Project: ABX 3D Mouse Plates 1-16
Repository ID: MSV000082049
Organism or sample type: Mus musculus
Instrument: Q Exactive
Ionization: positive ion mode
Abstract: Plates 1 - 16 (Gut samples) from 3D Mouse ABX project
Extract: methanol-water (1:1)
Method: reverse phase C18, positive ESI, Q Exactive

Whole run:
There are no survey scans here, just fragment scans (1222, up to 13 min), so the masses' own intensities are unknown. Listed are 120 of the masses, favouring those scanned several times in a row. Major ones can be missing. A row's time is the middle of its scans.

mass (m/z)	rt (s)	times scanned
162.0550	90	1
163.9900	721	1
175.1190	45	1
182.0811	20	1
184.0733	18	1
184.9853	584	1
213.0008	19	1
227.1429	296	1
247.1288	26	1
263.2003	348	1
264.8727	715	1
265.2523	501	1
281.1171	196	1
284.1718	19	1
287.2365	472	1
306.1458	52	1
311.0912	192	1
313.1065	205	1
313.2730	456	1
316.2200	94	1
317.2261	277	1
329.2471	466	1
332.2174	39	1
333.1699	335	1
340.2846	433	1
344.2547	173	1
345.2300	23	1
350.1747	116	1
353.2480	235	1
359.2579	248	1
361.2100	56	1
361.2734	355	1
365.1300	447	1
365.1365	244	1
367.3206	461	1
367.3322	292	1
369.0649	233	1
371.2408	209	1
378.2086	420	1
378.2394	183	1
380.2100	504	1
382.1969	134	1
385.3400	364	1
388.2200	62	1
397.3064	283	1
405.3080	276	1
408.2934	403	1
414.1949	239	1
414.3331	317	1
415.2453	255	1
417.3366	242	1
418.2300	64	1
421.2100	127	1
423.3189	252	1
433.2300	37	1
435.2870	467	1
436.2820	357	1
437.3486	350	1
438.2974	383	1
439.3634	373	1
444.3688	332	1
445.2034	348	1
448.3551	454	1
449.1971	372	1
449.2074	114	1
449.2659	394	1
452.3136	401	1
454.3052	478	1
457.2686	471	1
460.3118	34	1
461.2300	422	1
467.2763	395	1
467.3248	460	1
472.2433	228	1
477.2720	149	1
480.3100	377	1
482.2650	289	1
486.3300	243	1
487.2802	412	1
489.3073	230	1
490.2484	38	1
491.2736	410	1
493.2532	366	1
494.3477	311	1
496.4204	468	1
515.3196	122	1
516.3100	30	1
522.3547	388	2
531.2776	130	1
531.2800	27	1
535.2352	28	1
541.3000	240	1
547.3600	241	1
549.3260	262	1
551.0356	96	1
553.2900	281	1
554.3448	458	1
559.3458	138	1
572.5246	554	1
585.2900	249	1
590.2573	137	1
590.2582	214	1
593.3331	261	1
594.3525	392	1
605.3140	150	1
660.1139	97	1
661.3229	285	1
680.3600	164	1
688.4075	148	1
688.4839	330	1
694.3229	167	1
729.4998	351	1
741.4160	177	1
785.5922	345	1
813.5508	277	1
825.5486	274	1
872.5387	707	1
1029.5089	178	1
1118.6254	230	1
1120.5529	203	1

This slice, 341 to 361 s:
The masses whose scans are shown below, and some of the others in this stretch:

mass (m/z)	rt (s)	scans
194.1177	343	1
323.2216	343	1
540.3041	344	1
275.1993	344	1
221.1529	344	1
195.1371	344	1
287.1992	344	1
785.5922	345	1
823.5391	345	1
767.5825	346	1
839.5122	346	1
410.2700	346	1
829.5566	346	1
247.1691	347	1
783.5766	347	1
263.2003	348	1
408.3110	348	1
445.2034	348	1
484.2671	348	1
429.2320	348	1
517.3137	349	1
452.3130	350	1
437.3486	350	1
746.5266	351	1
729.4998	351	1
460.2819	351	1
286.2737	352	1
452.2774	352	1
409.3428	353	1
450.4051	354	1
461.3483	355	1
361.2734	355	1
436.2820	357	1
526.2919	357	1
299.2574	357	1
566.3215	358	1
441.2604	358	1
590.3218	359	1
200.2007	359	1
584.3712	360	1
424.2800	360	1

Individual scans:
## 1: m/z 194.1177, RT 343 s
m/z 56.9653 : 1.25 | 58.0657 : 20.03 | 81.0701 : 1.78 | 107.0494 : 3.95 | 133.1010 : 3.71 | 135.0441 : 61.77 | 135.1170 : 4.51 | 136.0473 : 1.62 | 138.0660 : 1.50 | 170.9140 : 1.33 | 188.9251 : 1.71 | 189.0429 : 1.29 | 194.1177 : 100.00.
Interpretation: Composition C11H16NO2+; not identified further. (p = 1.00).
Fragment ions: 58.0657: C3H8N+ loss of C8H8O2; 107.0494: C7H7O+ loss of C4H9NO; 133.1010: C10H13+ loss of CH3NO2; 135.0441: C8H7O2+ loss of C3H9N; 135.1170: C10H15+ loss of CHNO2; 194.1177: precursor

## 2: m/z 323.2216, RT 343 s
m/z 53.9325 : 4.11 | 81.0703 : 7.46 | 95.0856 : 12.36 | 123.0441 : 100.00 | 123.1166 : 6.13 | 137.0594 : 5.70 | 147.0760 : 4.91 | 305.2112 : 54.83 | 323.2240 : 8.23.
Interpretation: Likely formula C19H30O4 ([M+H]+, ion C19H31O4+). (p = 0.94).
Fragment ions: 81.0703: C6H9+; 95.0856: C7H11+; 123.0441: C7H7O2+; 123.1166: C9H15+; 137.0594: C8H9O2+ loss of C11H22O2; 305.2112: C19H29O3+ loss of H2O; 323.2240: precursor
Candidates for C19H30O4 [M+H]+, with the chance of each: O=C(O)CCCCCCCCCCCCc1cc(O)cc(O)c1 (in silico): 17%; something else: 83%

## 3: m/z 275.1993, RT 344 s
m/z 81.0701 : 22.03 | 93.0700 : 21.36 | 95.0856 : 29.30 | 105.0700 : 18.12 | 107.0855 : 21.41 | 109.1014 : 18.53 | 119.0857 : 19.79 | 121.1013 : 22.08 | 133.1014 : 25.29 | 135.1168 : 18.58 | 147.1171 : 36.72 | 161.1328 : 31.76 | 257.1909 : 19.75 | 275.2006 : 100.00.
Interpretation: Composition C18H27O2+; not identified further. (p = 1.00). Class: Fatty Acyls.
Fragment ions: 81.0701: C6H9+ loss of C12H18O2; 93.0700: C7H9+ loss of C11H18O2; 95.0856: C7H11+ loss of C11H16O2; 105.0700: C8H9+ loss of C10H18O2; 107.0855: C8H11+ loss of C10H16O2; 109.1014: C8H13+ loss of C10H14O2; 119.0857: C9H11+ loss of C9H16O2; 121.1013: C9H13+ loss of C9H14O2; 133.1014: C10H13+ loss of C8H14O2; 135.1168: C10H15+ loss of C8H12O2; 147.1171: C11H15+ loss of C7H12O2; 161.1328: C12H17+ loss of C6H10O2; 257.1909: C18H25O+ loss of H2O; 275.2006: precursor

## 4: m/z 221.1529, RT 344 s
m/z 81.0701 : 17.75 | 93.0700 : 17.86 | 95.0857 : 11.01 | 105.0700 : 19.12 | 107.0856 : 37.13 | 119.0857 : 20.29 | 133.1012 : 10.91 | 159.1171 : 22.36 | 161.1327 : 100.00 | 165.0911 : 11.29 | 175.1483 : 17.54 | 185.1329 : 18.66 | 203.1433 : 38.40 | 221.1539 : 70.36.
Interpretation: Composition C14H21O2+; not identified further. (p = 1.00).
Fragment ions: 81.0701: C6H9+ loss of C8H12O2; 93.0700: C7H9+ loss of C7H12O2; 95.0857: C7H11+ loss of C7H10O2; 105.0700: C8H9+ loss of C6H12O2; 107.0856: C8H11+ loss of C6H10O2; 119.0857: C9H11+ loss of C5H10O2; 133.1012: C10H13+ loss of C4H8O2; 159.1171: C12H15+ loss of C2H6O2; 161.1327: C12H17+ loss of C2H4O2; 165.0911: C10H13O2+ loss of C4H8; 175.1483: C13H19+ loss of CH2O2; 185.1329: C14H17+ loss of 2 H2O; 203.1433: C14H19O+ loss of H2O; 221.1539: precursor

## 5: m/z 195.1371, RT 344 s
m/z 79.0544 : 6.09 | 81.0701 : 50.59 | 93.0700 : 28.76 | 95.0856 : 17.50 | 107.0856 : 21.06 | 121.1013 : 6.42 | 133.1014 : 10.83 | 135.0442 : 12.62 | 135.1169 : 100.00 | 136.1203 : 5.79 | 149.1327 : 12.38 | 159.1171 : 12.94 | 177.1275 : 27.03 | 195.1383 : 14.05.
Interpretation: Composition C12H19O2+; not identified further. (p = 1.00). Class: Lactones.
Fragment ions: 79.0544: C6H7+ loss of C6H12O2; 81.0701: C6H9+ loss of C6H10O2; 93.0700: C7H9+ loss of C5H10O2; 95.0856: C7H11+ loss of C5H8O2; 107.0856: C8H11+ loss of C4H8O2; 121.1013: C9H13+ loss of C3H6O2; 133.1014: C10H13+ loss of C2H6O2; 135.1169: C10H15+ loss of C2H4O2; 149.1327: C11H17+ loss of CH2O2; 159.1171: C12H15+ loss of 2 H2O; 177.1275: C12H17O+ loss of H2O; 195.1383: precursor

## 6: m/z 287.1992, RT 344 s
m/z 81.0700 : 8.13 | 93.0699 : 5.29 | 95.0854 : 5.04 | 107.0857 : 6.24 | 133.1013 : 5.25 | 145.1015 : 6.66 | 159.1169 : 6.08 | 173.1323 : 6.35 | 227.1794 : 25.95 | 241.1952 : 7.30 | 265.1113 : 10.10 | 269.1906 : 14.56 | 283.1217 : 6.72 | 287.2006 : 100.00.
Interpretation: Composition C19H27O2+; not identified further. Possibly formed in the source. (p = 0.99).
Fragment ions: 81.0700: C6H9+; 93.0699: C7H9+ loss of C12H18O2; 95.0854: C7H11+ loss of C12H16O2; 107.0857: C8H11+ loss of C11H16O2; 133.1013: C10H13+ loss of C9H14O2; 145.1015: C11H13+ loss of C8H14O2; 159.1169: C12H15+ loss of C7H12O2; 173.1323: C13H17+ loss of C6H10O2; 227.1794: C17H23+ loss of C2H4O2; 241.1952: C18H25+ loss of CH2O2; 269.1906: C19H25O+ loss of H2O; 287.2006: precursor

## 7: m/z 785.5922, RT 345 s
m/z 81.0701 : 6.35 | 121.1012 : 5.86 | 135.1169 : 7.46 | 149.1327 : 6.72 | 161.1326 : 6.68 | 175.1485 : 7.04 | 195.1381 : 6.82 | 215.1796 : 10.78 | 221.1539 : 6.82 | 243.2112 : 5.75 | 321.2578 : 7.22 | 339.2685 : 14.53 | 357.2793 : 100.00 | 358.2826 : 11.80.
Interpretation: Composition C48H81O8+; not identified further. (p = 1.00). Class: Steroids and steroid derivatives.
Fragment ions: 81.0701: C6H9+; 121.1012: C9H13+; 135.1169: C10H15+; 149.1327: C11H17+; 161.1326: C12H17+; 175.1485: C13H19+; 195.1381: C12H19O2+; 215.1796: C16H23+; 221.1539: C14H21O2+; 243.2112: C18H27+; 321.2578: C24H33+; 339.2685: C24H35O+; 357.2793: C24H37O2+

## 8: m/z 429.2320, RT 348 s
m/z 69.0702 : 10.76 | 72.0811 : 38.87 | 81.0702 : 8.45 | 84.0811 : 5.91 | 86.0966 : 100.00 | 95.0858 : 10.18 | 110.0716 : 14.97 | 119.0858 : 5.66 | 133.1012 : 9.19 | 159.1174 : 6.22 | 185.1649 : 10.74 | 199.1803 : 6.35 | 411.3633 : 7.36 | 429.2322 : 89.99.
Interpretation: Best ion formula, uncertain: C23H33N4O2S+. (p = 0.66).
Fragment ions: 69.0702: C5H9+; 72.0811: C4H10N+; 81.0702: C6H9+; 84.0811: C5H10N+; 86.0966: C5H12N+; 95.0858: C7H11+; 110.0716: C5H8N3+; 119.0858: C9H11+; 133.1012: C10H13+; 159.1174: C12H15+; 185.1649: C10H21N2O+; 199.1803: C11H23N2O+; 429.2322: precursor

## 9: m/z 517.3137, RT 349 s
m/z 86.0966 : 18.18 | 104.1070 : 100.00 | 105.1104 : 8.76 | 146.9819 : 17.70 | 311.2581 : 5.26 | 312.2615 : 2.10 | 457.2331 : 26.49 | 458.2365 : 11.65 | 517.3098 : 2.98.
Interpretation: Fragments with one fitting formula: 104.1070 C5H14NO+, 86.0966 C5H12N+. Commonly read as 104.1070 (choline), though other structures fit. No confident formula. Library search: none.

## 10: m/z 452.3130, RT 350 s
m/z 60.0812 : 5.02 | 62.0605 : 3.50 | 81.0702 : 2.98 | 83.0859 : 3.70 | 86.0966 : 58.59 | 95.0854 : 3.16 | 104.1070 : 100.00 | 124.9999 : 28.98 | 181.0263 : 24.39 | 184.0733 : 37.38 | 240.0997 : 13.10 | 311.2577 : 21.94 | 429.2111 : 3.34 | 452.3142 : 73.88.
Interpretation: Likely formula C22H46NO6P ([M+H]+, ion C22H47NO6P+). (p = 0.98). Class: Glycerophospholipids.
Fragment ions: 60.0812: C3H10N+; 86.0966: C5H12N+; 104.1070: C5H14NO+; 124.9999: C2H6O4P+; 181.0263: C5H10O5P+; 184.0733: C5H15NO4P+; 240.0997: C8H19NO5P+; 311.2577: C19H35O3+; 452.3142: precursor

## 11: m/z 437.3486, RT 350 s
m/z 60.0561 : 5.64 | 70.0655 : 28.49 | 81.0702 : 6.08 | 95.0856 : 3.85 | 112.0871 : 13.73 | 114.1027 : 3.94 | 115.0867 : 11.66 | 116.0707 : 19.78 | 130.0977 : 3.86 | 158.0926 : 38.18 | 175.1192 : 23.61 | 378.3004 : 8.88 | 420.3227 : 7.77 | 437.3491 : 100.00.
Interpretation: Likely formula C24H44N4O3 ([M+H]+, ion C24H45N4O3+). (p = 0.99). Class: Carboxylic acids and derivatives.
Fragment ions: 70.0655: C4H8N+; 81.0702: C6H9+; 95.0856: C7H11+; 112.0871: C5H10N3+; 114.1027: C5H12N3+; 115.0867: C5H11N2O+; 116.0707: C5H10NO2+; 130.0977: C5H12N3O+; 158.0926: C6H12N3O2+; 175.1192: C6H15N4O2+; 378.3004: C23H40NO3+ loss of CH5N3; 420.3227: C24H42N3O3+ loss of NH3; 437.3491: precursor

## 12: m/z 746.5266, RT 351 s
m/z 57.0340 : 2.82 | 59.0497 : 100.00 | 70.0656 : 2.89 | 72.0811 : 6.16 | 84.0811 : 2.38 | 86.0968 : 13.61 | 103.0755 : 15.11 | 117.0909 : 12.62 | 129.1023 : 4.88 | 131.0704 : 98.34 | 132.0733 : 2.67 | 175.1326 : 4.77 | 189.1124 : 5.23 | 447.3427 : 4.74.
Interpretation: Best ion formula, uncertain: C36H76NO14+. (p = 0.78).
Fragment ions: 59.0497: C3H7O+; 103.0755: C5H11O2+; 117.0909: C6H13O2+; 131.0704: C6H11O3+; 175.1326: C9H19O3+; 189.1124: C9H17O4+

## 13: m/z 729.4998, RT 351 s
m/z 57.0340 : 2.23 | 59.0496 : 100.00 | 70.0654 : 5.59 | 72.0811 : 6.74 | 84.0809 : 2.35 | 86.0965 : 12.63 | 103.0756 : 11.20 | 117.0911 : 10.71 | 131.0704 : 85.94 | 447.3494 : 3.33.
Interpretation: Fragments with one fitting formula: 131.0704 C6H11O3+, 117.0911 C6H13O2+, 103.0756 C5H11O2+, 86.0965 C5H12N+, 72.0811 C4H10N+, 70.0654 C4H8N+, 59.0496 C3H7O+. No confident formula. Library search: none.

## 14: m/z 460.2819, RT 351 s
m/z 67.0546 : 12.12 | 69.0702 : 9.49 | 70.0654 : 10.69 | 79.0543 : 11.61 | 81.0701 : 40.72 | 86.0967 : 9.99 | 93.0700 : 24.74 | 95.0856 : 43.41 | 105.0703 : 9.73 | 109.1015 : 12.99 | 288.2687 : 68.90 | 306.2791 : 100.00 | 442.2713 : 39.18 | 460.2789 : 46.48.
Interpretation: Likely the lipid LPE O-18:4 (C23H42NO6P, [M+H]+). (p = 0.81).
Fragment ions: 67.0546: C5H7+; 69.0702: C5H9+; 70.0654: C4H8N+; 79.0543: C6H7+; 81.0701: C6H9+; 86.0967: C5H12N+; 93.0700: C7H9+; 95.0856: C7H11+; 105.0703: C8H9+; 109.1015: C8H13+; 288.2687: C20H34N+ loss of C3H9O6P; 306.2791: C20H36NO+ loss of C3H7O5P; 442.2713: C23H41NO5P+ loss of H2O; 460.2789: precursor

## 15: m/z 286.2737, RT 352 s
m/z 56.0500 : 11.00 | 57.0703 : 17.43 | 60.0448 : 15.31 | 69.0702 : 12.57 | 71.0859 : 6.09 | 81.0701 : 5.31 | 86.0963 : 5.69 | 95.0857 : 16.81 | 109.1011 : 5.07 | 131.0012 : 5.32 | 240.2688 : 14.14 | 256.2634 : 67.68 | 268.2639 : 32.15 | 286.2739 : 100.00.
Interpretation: Composition C17H36NO2+; not identified further. (p = 1.00). Class: Organooxygen compounds.
Fragment ions: 56.0500: C3H6N+; 57.0703: C4H9+; 60.0448: C2H6NO+; 69.0702: C5H9+; 71.0859: C5H11+; 81.0701: C6H9+; 86.0963: C5H12N+; 95.0857: C7H11+; 109.1011: C8H13+; 240.2688: C16H34N+ loss of CH2O2; 256.2634: C16H34NO+ loss of CH2O; 268.2639: C17H34NO+ loss of H2O; 286.2739: precursor

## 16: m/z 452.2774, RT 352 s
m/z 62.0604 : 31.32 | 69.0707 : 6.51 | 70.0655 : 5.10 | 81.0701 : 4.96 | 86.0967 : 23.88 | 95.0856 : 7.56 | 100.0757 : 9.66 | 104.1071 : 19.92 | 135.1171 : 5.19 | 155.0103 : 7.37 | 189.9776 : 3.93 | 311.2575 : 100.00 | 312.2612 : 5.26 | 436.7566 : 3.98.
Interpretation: lysophosphatidylethanolamine; LPE 16:1; C21H42NO7P; [M+H]+. The chain is known only by its carbons and double bonds.
Fragment ions: 62.0604: C2H8NO+; 69.0707: C5H9+; 70.0655: C4H8N+; 81.0701: C6H9+; 95.0856: C7H11+; 100.0757: C5H10NO+; 135.1171: C10H15+; 155.0103: C3H8O5P+; 311.2575: C19H35O3+ loss of C2H8NO4P

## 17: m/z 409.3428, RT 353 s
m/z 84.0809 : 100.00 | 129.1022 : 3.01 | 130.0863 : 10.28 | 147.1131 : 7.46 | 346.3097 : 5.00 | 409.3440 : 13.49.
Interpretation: Likely formula C24H44N2O3 ([M+H]+, ion C24H45N2O3+). (p = 0.99). Class: Carboxylic acids and derivatives.
Fragment ions: 84.0809: C5H10N+; 130.0863: C6H12NO2+; 147.1131: C6H15N2O2+; 346.3097: C23H40NO+ loss of CH5NO2; 409.3440: precursor

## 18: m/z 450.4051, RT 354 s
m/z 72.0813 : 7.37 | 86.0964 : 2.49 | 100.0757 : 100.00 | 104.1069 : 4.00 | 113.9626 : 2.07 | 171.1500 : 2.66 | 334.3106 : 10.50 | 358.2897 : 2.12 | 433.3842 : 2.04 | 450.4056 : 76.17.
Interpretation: Likely formula C27H51N3O2 ([M+H]+, ion C27H52N3O2+). (p = 0.86).
Fragment ions: 72.0813: C4H10N+; 100.0757: C5H10NO+; 104.1069: C5H14NO+; 334.3106: C22H40NO+ loss of C5H12N2O; 450.4056: precursor
Candidates for C27H51N3O2 [M+H]+, with the chance of each: CCCCCC=CCC=CCCCCCCCC(=O)NCCCCNCCCNC(C)=O (in silico): 14%; something else: 86%

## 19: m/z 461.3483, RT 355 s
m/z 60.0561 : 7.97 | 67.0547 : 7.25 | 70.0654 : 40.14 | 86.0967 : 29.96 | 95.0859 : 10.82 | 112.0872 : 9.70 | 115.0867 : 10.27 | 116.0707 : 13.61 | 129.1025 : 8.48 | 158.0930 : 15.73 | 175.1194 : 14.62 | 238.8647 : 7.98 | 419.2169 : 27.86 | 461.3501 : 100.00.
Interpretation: Tentatively the lipid FA 20:4 amide of arginine (C26H44N4O3, [M+H]+). (p = 0.61).
Fragment ions: 67.0547: C5H7+; 70.0654: C4H8N+; 86.0967: C5H12N+; 95.0859: C7H11+; 112.0872: C5H10N3+; 115.0867: C5H11N2O+; 116.0707: C5H10NO2+; 129.1025: C6H13N2O+; 158.0930: C6H12N3O2+; 175.1194: C6H15N4O2+; 461.3501: precursor

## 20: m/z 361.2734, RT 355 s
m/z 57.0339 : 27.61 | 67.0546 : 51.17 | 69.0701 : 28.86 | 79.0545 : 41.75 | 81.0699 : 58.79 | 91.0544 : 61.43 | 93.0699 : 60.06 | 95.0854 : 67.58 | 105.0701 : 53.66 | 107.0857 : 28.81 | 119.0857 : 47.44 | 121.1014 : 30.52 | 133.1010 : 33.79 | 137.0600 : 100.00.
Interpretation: Composition C23H37O3+; not identified further. (p = 1.00).
Fragment ions: 57.0339: C3H5O+; 67.0546: C5H7+; 69.0701: C5H9+; 79.0545: C6H7+; 81.0699: C6H9+; 91.0544: C7H7+; 93.0699: C7H9+; 95.0854: C7H11+; 105.0701: C8H9+; 107.0857: C8H11+; 119.0857: C9H11+; 121.1014: C9H13+; 133.1010: C10H13+; 137.0600: C8H9O2+

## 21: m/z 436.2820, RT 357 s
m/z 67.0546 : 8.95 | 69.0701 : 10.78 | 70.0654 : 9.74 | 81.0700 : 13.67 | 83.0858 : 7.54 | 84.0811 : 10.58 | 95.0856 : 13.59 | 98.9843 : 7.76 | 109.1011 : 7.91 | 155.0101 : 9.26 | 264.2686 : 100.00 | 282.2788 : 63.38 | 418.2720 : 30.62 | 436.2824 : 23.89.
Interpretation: Likely the lipid LPE O-16:2 (C21H42NO6P, [M+H]+). (p = 0.75).
Fragment ions: 67.0546: C5H7+; 69.0701: C5H9+; 70.0654: C4H8N+; 81.0700: C6H9+; 83.0858: C6H11+; 84.0811: C5H10N+; 95.0856: C7H11+; 98.9843: H4O4P+; 109.1011: C8H13+; 155.0101: C3H8O5P+; 264.2686: C18H34N+ loss of C3H9O6P; 282.2788: C18H36NO+ loss of C3H7O5P; 418.2720: C21H41NO5P+ loss of H2O; 436.2824: precursor

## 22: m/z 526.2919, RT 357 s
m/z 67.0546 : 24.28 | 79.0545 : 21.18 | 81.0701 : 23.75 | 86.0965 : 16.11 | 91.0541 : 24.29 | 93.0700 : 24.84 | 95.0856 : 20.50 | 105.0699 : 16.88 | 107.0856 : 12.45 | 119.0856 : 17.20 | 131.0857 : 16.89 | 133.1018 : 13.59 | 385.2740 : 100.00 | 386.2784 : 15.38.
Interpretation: [M+H]+ of LPE 22:6, C27H44NO7P (rule-based lipid annotation). Double-bond position and branching are not determined.
Fragment ions: 67.0546: C5H7+; 79.0545: C6H7+; 81.0701: C6H9+; 91.0541: C7H7+; 93.0700: C7H9+; 95.0856: C7H11+; 105.0699: C8H9+; 107.0856: C8H11+; 119.0856: C9H11+; 131.0857: C10H11+; 133.1018: C10H13+; 385.2740: C25H37O3+ loss of C2H8NO4P

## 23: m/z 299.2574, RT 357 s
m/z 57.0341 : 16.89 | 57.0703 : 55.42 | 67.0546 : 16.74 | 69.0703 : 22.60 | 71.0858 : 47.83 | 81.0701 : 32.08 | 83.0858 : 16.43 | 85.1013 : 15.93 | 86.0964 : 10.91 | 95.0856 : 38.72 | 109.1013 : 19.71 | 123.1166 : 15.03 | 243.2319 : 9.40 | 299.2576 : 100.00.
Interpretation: Precursor ion composition C18H35O3+; no structure assigned.
Fragment ions: 57.0341: C3H5O+; 57.0703: C4H9+; 67.0546: C5H7+; 69.0703: C5H9+; 71.0858: C5H11+; 81.0701: C6H9+; 83.0858: C6H11+; 85.1013: C6H13+; 95.0856: C7H11+; 109.1013: C8H13+ loss of C10H22O3; 123.1166: C9H15+ loss of C9H20O3; 243.2319: C15H31O2+ loss of C3H4O; 299.2576: precursor

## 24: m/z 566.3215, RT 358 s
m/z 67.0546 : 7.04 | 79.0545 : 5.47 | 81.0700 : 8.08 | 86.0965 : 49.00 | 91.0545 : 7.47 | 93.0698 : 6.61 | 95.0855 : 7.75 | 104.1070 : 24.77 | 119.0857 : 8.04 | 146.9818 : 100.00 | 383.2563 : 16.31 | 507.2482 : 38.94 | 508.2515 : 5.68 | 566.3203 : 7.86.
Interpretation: Likely formula C28H50NO7P ([M+Na]+, ion C28H50NNaO7P+). (p = 0.98). Class: Glycerophospholipids.
Fragment ions: 67.0546: C5H7+; 79.0545: C6H7+; 81.0700: C6H9+; 86.0965: C5H12N+; 91.0545: C7H7+; 93.0698: C7H9+; 95.0855: C7H11+; 104.1070: C5H14NO+; 119.0857: C9H11+; 146.9818: C2H5NaO4P+; 507.2482: C25H41NaO7P+ loss of C3H9N; 566.3203: precursor

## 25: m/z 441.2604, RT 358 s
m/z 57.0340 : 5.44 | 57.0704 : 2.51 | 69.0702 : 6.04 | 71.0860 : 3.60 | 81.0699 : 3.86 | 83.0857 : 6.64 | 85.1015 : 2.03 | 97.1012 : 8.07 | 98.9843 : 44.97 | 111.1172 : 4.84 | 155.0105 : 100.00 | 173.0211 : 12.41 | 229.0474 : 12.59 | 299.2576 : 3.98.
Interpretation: Tentatively the lipid LPG O-14:1 (C20H41O8P, [M+H]+). (p = 0.64).
Fragment ions: 57.0340: C3H5O+; 69.0702: C5H9+; 83.0857: C6H11+; 97.1012: C7H13+; 98.9843: H4O4P+; 111.1172: C8H15+; 155.0105: C3H8O5P+; 173.0211: C3H10O6P+; 229.0474: C6H14O7P+

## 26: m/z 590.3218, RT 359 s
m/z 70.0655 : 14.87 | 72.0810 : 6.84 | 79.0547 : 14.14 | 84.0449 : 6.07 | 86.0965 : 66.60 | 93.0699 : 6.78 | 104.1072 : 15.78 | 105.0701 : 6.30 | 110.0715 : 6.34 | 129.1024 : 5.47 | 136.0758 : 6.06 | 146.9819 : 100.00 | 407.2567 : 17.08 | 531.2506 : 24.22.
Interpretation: Tentatively the lipid LPC 22:6 (C30H50NO7P, [M+Na]+). (p = 0.61).
Fragment ions: 70.0655: C4H8N+; 72.0810: C4H10N+; 79.0547: C6H7+; 84.0449: C4H6NO+; 86.0965: C5H12N+; 93.0699: C7H9+; 104.1072: C5H14NO+; 105.0701: C8H9+; 136.0758: C8H10NO+; 146.9819: C2H5NaO4P+; 531.2506: C27H41NaO7P+ loss of C3H9N

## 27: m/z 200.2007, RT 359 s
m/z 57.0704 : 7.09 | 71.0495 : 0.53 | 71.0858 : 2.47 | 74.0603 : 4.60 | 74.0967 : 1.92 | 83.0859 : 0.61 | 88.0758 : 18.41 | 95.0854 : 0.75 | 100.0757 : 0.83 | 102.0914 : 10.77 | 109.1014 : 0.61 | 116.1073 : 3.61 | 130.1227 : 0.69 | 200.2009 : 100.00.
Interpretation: Likely Dodecanamide, CCCCCCCCCCCC(N)=O or a close isomer (C12H25NO, [M+H]+). (p = 0.80). Class: Fatty Acyls.
Fragment ions: 57.0704: C4H9+ loss of C8H17NO; 71.0858: C5H11+ loss of C7H15NO; 74.0603: C3H8NO+ loss of C9H18; 74.0967: C4H12N+ loss of C8H14O; 88.0758: C4H10NO+ loss of C8H16; 95.0854: C7H11+; 100.0757: C5H10NO+ loss of C7H16; 102.0914: C5H12NO+ loss of C7H14; 116.1073: C6H14NO+ loss of C6H12; 200.2009: precursor

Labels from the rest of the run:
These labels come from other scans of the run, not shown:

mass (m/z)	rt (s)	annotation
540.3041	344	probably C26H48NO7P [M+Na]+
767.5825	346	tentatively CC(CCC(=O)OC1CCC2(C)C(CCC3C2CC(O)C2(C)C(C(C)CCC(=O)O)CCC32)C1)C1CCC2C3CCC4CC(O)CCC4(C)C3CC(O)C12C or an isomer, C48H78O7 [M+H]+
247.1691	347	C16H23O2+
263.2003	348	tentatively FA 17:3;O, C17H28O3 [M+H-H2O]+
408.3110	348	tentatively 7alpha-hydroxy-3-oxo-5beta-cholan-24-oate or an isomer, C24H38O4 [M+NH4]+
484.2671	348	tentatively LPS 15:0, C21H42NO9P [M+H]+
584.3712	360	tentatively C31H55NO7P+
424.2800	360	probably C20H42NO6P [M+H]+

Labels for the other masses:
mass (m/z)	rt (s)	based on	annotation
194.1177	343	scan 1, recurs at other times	C11H16NO2+ (perhaps background, or a peak's tail)
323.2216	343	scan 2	probably C19H30O4 [M+H]+
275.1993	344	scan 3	C18H27O2+
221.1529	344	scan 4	C14H21O2+
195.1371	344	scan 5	C12H19O2+
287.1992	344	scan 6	C19H27O2+
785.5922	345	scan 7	C48H81O8+
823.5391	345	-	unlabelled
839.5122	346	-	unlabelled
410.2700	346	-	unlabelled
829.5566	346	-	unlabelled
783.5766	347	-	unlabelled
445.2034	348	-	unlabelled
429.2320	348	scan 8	tentatively C23H33N4O2S+
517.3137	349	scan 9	unlabelled
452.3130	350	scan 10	probably C22H46NO6P [M+H]+
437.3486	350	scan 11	probably C24H44N4O3 [M+H]+
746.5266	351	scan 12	tentatively C36H76NO14+
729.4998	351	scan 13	unlabelled
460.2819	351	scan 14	likely LPE O-18:4, C23H42NO6P [M+H]+
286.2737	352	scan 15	C17H36NO2+
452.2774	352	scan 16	LPE 16:1, C21H42NO7P [M+H]+
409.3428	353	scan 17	probably C24H44N2O3 [M+H]+
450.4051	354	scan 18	probably C27H51N3O2 [M+H]+
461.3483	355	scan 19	tentatively FA 20:4 amide of arginine, C26H44N4O3 [M+H]+
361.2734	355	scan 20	C23H37O3+
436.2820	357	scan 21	likely LPE O-16:2, C21H42NO6P [M+H]+
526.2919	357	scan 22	LPE 22:6, C27H44NO7P [M+H]+
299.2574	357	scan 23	C18H35O3+
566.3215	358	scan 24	probably C28H50NO7P [M+Na]+
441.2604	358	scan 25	tentatively LPG O-14:1, C20H41O8P [M+H]+
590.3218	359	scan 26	tentatively LPC 22:6, C30H50NO7P [M+Na]+
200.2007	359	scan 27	likely Dodecanamide or an isomer, C12H25NO [M+H]+, usually a lab contaminant